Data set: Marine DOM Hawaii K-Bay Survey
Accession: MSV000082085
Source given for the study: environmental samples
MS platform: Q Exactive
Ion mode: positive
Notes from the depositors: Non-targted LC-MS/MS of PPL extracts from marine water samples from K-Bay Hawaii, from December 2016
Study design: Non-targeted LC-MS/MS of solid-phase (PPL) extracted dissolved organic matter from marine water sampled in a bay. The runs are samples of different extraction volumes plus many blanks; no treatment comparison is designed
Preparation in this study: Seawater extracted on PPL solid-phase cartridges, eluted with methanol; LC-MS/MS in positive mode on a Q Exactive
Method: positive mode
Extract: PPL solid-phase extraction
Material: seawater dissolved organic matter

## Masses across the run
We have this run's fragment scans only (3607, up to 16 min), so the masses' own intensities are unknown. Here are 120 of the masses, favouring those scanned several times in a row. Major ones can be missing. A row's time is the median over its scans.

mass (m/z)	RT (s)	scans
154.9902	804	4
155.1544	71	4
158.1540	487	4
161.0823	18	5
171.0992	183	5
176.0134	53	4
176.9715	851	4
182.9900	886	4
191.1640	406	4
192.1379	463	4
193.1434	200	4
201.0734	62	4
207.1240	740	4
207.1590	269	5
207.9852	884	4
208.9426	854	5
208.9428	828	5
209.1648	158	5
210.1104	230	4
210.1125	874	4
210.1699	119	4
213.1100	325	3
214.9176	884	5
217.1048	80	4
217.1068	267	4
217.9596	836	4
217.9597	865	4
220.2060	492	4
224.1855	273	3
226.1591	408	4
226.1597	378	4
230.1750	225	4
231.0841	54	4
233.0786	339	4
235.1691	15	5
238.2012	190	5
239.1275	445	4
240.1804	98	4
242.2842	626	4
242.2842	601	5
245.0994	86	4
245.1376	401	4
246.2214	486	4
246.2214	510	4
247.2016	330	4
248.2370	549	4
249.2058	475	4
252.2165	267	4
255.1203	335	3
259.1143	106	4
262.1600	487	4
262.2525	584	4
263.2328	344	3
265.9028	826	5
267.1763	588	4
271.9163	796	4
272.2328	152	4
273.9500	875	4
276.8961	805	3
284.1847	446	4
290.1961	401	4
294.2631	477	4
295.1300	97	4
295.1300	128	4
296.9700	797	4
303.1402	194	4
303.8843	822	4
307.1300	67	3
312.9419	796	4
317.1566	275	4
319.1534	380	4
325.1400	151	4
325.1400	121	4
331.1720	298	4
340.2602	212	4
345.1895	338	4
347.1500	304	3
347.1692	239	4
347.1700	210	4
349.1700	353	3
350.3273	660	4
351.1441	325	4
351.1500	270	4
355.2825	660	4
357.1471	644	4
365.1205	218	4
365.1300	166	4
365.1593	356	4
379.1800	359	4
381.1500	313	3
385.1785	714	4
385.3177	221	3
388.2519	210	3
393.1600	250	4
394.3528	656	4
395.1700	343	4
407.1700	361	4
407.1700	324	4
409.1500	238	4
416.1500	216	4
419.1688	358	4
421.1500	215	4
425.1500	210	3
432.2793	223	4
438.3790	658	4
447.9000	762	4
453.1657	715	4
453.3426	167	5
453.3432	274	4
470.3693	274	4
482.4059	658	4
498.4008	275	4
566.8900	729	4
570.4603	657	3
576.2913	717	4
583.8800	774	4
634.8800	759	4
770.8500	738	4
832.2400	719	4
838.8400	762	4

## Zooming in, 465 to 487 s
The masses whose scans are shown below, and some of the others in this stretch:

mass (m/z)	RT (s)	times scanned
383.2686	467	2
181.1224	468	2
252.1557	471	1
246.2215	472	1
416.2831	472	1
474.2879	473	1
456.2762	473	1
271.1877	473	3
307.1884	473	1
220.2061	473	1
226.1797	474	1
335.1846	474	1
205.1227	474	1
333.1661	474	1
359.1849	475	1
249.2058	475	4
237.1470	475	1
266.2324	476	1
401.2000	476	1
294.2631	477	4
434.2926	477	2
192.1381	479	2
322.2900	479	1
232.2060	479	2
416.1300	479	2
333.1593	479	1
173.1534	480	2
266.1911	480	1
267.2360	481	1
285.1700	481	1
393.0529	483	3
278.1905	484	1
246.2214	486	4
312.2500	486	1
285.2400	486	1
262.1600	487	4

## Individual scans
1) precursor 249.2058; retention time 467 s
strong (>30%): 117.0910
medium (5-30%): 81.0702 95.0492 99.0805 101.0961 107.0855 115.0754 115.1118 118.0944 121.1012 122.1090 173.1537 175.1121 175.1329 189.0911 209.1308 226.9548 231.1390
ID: C13H29O4+; most likely C13H28O4 as [M+H]+. No structure assigned. Estimated probability 0.95. Class: Organooxygen compounds.
Peaks: 81.0702: C6H9+; 95.0492: C6H7O+; 99.0805: C6H11O+; 101.0961: C6H13O+ (loss of C7H16O3); 107.0855: C8H11+; 115.0754: C6H11O2+; 115.1118: C7H15O+ (loss of C6H14O3); 117.0910: C6H13O2+ (loss of C7H16O2); 121.1012: C9H13+; 173.1537: C10H21O2+ (loss of C3H8O2); 175.1329: C9H19O3+ (loss of C4H10O)

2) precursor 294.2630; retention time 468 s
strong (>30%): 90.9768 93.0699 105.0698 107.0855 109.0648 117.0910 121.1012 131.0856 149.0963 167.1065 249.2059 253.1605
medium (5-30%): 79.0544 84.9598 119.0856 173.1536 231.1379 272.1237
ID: Composition C15H36NO4+; not identified further. This scan alone may not settle the call.

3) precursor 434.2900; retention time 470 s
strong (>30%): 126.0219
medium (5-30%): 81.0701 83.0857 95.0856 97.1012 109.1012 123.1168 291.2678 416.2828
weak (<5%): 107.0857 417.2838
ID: A weak lead: FA 20:1;O amide of taurine, C22H43NO5S, [M+H]+. Estimated probability 0.78.
Peaks: 81.0701: C6H9+; 83.0857: C6H11+; 95.0856: C7H11+; 97.1012: C7H13+; 107.0857: C8H11+; 109.1012: C8H13+; 123.1168: C9H15+; 126.0219: C2H8NO3S+; 291.2678: C20H35O+; 416.2828: C22H42NO4S+ (loss of H2O)

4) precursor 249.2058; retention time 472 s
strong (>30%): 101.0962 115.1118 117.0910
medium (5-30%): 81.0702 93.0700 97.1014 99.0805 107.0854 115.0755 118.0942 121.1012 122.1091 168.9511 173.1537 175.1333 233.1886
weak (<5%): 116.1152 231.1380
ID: C13H29O4+; most likely C13H28O4 as [M+H]+. No structure assigned. Estimated probability 0.89. Class: Organooxygen compounds.
Peaks: 81.0702: C6H9+; 93.0700: C7H9+; 97.1014: C7H13+; 99.0805: C6H11O+; 101.0962: C6H13O+ (loss of C7H16O3); 107.0854: C8H11+; 115.0755: C6H11O2+; 115.1118: C7H15O+ (loss of C6H14O3); 117.0910: C6H13O2+ (loss of C7H16O2); 121.1012: C9H13+; 173.1537: C10H21O2+ (loss of C3H8O2); 175.1333: C9H19O3+ (loss of C4H10O)

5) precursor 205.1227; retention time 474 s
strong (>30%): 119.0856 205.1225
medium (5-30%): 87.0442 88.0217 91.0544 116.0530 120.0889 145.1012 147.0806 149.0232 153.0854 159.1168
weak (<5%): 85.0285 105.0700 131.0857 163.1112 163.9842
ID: Composition C13H17O2+; not identified further. Estimated probability 1.00.
Peaks: 85.0285: C4H5O2+ (loss of C9H12); 87.0442: C4H7O2+ (loss of C9H10); 91.0544: C7H7+ (loss of C6H10O2); 105.0700: C8H9+ (loss of C5H8O2); 119.0856: C9H11+ (loss of C4H6O2); 131.0857: C10H11+ (loss of C3H6O2); 145.1012: C11H13+ (loss of C2H4O2); 147.0806: C10H11O+ (loss of C3H6O); 159.1168: C12H15+ (loss of CH2O2); 163.1112: C11H15O+ (loss of C2H2O); 205.1225: C13H17O2+ precursor

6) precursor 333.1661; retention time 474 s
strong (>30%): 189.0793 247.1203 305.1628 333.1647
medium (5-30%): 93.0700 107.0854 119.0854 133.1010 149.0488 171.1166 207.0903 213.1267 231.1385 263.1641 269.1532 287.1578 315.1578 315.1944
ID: Likely metal adduct ion. Estimated probability 0.54.

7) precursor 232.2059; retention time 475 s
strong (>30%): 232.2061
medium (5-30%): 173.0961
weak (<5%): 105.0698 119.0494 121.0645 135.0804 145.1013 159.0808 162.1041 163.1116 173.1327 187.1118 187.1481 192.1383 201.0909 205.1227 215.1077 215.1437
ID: Losses from the precursor: C3H9N to 173.1327. By mass alone: 173.1327 C13H17+, 145.1013 C11H13+, 105.0698 C8H9+.

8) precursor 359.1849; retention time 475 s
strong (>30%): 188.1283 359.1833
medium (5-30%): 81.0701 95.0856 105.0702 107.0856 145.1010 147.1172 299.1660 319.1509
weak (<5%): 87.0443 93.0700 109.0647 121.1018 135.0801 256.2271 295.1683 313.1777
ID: Composition C21H27O5+; not identified further. Estimated probability 0.96.
Candidates for C21H26O5 [M+H]+, with the chance of each: 0.06 CC1CC2(C)C(CC3OC34C(=O)C(C(C)C)CC3OC324)C2=C1C(=O)OC2; 0.06 CC(C)C12OC1C1OC13C1(C)CCC4=C(COC4=O)C1CC1OC13C2C; 0.03 CC(C)C12OC1C1CC13C1(C)CCC4=C(COC4=O)C1CC1OC13C2O; 0.85 none of these
Peaks: 81.0701: C6H9+; 87.0443: C4H7O2+; 93.0700: C7H9+; 95.0856: C7H11+; 105.0702: C8H9+; 107.0856: C8H11+; 109.0647: C7H9O+; 121.1018: C9H13+; 135.0801: C9H11O+; 145.1010: C11H13+; 147.1172: C11H15+; 295.1683: C20H23O2+ (loss of CH2O2 + H2O); 299.1660: C19H23O3+ (loss of C2H4O2); 359.1833: C21H27O5+ precursor

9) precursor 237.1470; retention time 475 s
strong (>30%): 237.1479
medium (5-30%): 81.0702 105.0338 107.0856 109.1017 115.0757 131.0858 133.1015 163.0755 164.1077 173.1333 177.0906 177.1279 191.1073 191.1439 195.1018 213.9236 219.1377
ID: Composition C14H21O3+; not identified further. Estimated probability 1.00.
Peaks: 81.0702: C6H9+ (loss of C8H12O3); 105.0338: C7H5O+ (loss of C7H16O2); 107.0856: C8H11+ (loss of C6H10O3); 109.1017: C8H13+ (loss of C6H8O3); 115.0757: C6H11O2+ (loss of C8H10O); 131.0858: C10H11+ (loss of C4H10O3); 133.1015: C10H13+ (loss of C4H8O3); 163.0755: C10H11O2+ (loss of C4H10O); 173.1333: C13H17+ (loss of CH2O2 + H2O); 177.0906: C11H13O2+ (loss of C3H8O); 177.1279: C12H17O+ (loss of C2H4O2); 191.1073: C12H15O2+ (loss of C2H6O); 191.1439: C13H19O+ (loss of CH2O2); 195.1018: C11H15O3+ (loss of C3H6); 219.1377: C14H19O2+ (loss of H2O); 237.1479: C14H21O3+ precursor

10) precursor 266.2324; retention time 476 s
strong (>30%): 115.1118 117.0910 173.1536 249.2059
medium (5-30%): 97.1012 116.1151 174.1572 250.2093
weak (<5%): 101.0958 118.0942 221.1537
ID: Appears at about the same time as scan 1, and together they fit one molecule, C13H28O4, as [M+H]+ there and [M+NH4]+ here. [M+NH4]+ of C13H28O4; best candidate, uncertain: Tri(propylene glycol) butyl ether, CCCCOCC(C)OCC(C)OCC(C)O. Estimated probability 0.70. Class: Organooxygen compounds.
Candidates for C13H28O4 [M+NH4]+, with the chance of each: 0.70 Tri(propylene glycol) butyl ether, CCCCOCC(C)OCC(C)OCC(C)O; 0.08 3-[3-(3-butoxypropoxy)propoxy]propan-1-ol, CCCCOCCCOCCCOCCCO; 0.22 none of these
Peaks: 97.1012: C7H13+; 101.0958: C6H13O+; 115.1118: C7H15O+; 117.0910: C6H13O2+; 173.1536: C10H21O2+; 249.2059: C13H29O4+ (loss of NH3)

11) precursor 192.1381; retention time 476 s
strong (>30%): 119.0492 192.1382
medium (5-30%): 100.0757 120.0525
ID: Composition C12H18NO+; not identified further. Estimated probability 1.00. Class: Benzene and substituted derivatives.
Peaks: 100.0757: C5H10NO+ (loss of C7H8); 119.0492: C8H7O+ (loss of C4H11N); 192.1382: C12H18NO+ precursor

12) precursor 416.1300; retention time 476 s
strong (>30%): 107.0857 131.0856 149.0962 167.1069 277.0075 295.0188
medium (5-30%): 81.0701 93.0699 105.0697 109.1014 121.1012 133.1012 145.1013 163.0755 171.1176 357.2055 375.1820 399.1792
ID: By mass alone: 171.1176 C13H15+, 145.1013 C11H13+, 133.1012 C10H13+, 131.0856 C10H11+, 121.1012 C9H13+, 109.1014 C8H13+, 107.0857 C8H11+, 105.0697 C8H9+, 93.0699 C7H9+, 81.0701 C6H9+. Candidate ion formulas, none certain: C14H27NO11P+ 0.31; C16H22N3O10+ 0.28.

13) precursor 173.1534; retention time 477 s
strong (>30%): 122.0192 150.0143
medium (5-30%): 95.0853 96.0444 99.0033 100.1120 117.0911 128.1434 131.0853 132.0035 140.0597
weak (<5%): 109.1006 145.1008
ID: C10H21O2+; most likely C10H20O2 as [M+H]+. No structure assigned. Much of the strong signal is not assigned to this ion.

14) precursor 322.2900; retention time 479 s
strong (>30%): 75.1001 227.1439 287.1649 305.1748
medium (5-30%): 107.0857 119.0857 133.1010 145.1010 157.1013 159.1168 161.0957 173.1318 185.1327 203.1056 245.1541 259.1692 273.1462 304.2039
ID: By mass alone: 119.0857 C9H11+, 107.0857 C8H11+.

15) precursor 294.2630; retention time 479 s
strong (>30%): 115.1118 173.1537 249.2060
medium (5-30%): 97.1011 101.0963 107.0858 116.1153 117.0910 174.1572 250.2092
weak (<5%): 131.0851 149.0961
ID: C15H36NO4+; most likely C15H32O4 as [M+NH4]+. No structure assigned. Estimated probability 0.86.
Candidates for C15H32O4 [M+NH4]+, with the chance of each: 0.11 1-[2-[2-(2-ethoxypropoxy)propoxy]propoxy]butane, CCCCOCC(C)OCC(C)OCC(C)OCC; 0.89 none of these
Peaks: 97.1011: C7H13+; 101.0963: C6H13O+; 107.0858: C8H11+; 115.1118: C7H15O+; 117.0910: C6H13O2+; 249.2060: C13H29O4+ (loss of C2H7N)

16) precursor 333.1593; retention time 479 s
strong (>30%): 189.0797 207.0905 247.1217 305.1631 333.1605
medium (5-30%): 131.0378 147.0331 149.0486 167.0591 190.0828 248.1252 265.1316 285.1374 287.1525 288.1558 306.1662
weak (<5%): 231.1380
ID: C21H21N2O2+; most likely C21H20N2O2 as [M+H]+. No structure assigned. Estimated probability 0.75.
Peaks: 189.0797: C11H11NO2+•; 207.0905: C14H11N2+ (loss of C7H10O2); 247.1217: C17H15N2+ (loss of C4H6O2); 285.1374: C20H17N2+ (loss of CH4O2); 287.1525: C20H19N2+ (loss of CH2O2); 305.1631: C20H21N2O+ (loss of CO); 333.1605: C21H21N2O2+ precursor

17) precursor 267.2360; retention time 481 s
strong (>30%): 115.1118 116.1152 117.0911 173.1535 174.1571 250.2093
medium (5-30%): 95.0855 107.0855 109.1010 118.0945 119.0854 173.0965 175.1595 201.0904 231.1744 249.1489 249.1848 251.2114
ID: Losses from the precursor: NH3 to 250.2093.

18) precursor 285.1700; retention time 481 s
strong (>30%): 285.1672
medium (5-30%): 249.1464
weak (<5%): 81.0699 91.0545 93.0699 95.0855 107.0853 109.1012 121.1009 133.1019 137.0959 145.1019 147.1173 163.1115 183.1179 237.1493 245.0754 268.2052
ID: By mass alone: 147.1173 C11H15+, 133.1019 C10H13+, 121.1009 C9H13+, 109.1012 C8H13+, 107.0853 C8H11+, 95.0855 C7H11+, 93.0699 C7H9+, 91.0545 C7H7+, 81.0699 C6H9+.

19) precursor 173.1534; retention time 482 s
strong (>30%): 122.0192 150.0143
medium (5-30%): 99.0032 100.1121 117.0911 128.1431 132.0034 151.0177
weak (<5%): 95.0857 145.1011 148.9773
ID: C10H21O2+; most likely C10H20O2 as [M+H]+. No structure assigned. Much of the strong signal is not assigned to this ion.

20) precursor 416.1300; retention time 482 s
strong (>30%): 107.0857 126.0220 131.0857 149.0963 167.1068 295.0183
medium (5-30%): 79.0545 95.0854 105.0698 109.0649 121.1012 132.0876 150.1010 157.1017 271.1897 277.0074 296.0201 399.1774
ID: By mass alone: 157.1017 C12H13+, 131.0857 C10H11+, 121.1012 C9H13+, 107.0857 C8H11+, 105.0698 C8H9+, 95.0854 C7H11+, 79.0545 C6H7+.

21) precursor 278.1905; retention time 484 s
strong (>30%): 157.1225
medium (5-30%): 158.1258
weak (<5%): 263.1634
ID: Tentative composition C20H24N+. This scan alone may not settle the call. Much of the strong signal is not assigned to this ion.

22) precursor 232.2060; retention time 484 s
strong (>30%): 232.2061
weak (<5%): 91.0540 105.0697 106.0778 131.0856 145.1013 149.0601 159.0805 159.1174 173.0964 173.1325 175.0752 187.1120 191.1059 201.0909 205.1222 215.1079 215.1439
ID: Losses from the precursor: C3H9N to 173.1325. By mass alone: 173.1325 C13H17+, 159.1174 C12H15+, 145.1013 C11H13+, 131.0856 C10H11+, 105.0697 C8H9+, 91.0540 C7H7+.

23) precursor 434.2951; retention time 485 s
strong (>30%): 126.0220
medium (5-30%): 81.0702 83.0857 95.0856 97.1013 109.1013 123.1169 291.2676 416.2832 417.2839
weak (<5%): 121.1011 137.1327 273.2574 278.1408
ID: A weak lead: FA 20:1;O amide of taurine, C22H43NO5S, [M+H]+. Estimated probability 0.78.
Peaks: 81.0702: C6H9+; 83.0857: C6H11+; 95.0856: C7H11+; 97.1013: C7H13+; 109.1013: C8H13+; 121.1011: C9H13+; 123.1169: C9H15+; 126.0220: C2H8NO3S+; 137.1327: C10H17+; 273.2574: C20H33+; 278.1408: C12H24NO4S+ (loss of C10H20O); 291.2676: C20H35O+; 416.2832: C22H42NO4S+ (loss of H2O)

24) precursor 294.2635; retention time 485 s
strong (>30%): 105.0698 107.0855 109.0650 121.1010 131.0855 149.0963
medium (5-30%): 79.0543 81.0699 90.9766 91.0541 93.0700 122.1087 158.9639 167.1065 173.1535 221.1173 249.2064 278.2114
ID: C15H36NO4+; most likely C15H32O4 as [M+NH4]+. No structure assigned. This scan alone may not settle the call. Estimated probability 0.83.
Peaks: 79.0543: C6H7+; 81.0699: C6H9+; 91.0541: C7H7+; 93.0700: C7H9+; 105.0698: C8H9+; 107.0855: C8H11+; 109.0650: C7H9O+; 121.1010: C9H13+; 249.2064: C13H29O4+ (loss of C2H7N)

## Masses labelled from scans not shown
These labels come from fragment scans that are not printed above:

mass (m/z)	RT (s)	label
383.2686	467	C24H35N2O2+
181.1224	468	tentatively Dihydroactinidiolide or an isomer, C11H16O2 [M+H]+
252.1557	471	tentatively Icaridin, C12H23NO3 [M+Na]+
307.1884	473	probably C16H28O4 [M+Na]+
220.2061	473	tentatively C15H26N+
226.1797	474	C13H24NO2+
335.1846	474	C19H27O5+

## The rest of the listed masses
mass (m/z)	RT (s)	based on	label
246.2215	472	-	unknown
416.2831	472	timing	probably [M+H-H2O]+ of the molecule that gives 434.2926 (tentatively FA 20:1;O amide of taurine)
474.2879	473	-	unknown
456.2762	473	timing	probably [M+Na]+ of the molecule that gives 434.2926 (tentatively FA 20:1;O amide of taurine)
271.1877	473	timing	probably [M+Na]+ of the molecule that gives 266.2324 (tentatively Tri(propylene glycol) butyl ether), usually a lab contaminant
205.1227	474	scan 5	C13H17O2+
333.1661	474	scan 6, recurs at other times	probably a metal adduct ion (perhaps background, or a peak's tail)
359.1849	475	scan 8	C21H27O5+
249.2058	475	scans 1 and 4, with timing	probably [M+H]+ of the molecule that gives 266.2324 (tentatively Tri(propylene glycol) butyl ether), usually a lab contaminant
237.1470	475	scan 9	C14H21O3+
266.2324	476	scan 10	tentatively Tri(propylene glycol) butyl ether, C13H28O4 [M+NH4]+, usually a lab contaminant
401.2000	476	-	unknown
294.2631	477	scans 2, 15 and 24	probably C15H32O4 [M+NH4]+
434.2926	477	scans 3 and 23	tentatively FA 20:1;O amide of taurine, C22H43NO5S [M+H]+
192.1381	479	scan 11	C12H18NO+
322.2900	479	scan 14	unknown
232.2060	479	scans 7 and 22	unknown
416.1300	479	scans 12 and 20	unknown
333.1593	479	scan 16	probably C21H20N2O2 [M+H]+
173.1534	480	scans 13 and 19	probably C10H20O2 [M+H]+ (the spectrum may be mixed)
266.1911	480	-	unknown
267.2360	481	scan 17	unknown
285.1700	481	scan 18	unknown
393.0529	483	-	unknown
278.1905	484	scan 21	tentatively C20H24N+ (the spectrum may be mixed)
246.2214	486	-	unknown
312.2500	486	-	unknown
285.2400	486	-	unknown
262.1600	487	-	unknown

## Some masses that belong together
- At 476 s, 3 masses probably come from one molecule, tentatively Tri(propylene glycol) butyl ether (C13H28O4), usually a lab contaminant: 266.2324 [M+NH4]+, 249.2058 [M+H]+ and 271.1877 [M+Na]+.
- At 477 s, 3 masses probably come from one molecule, tentatively FA 20:1;O amide of taurine (C22H43NO5S): 434.2926 [M+H]+, 456.2762 [M+Na]+ and 416.2831 [M+H-H2O]+.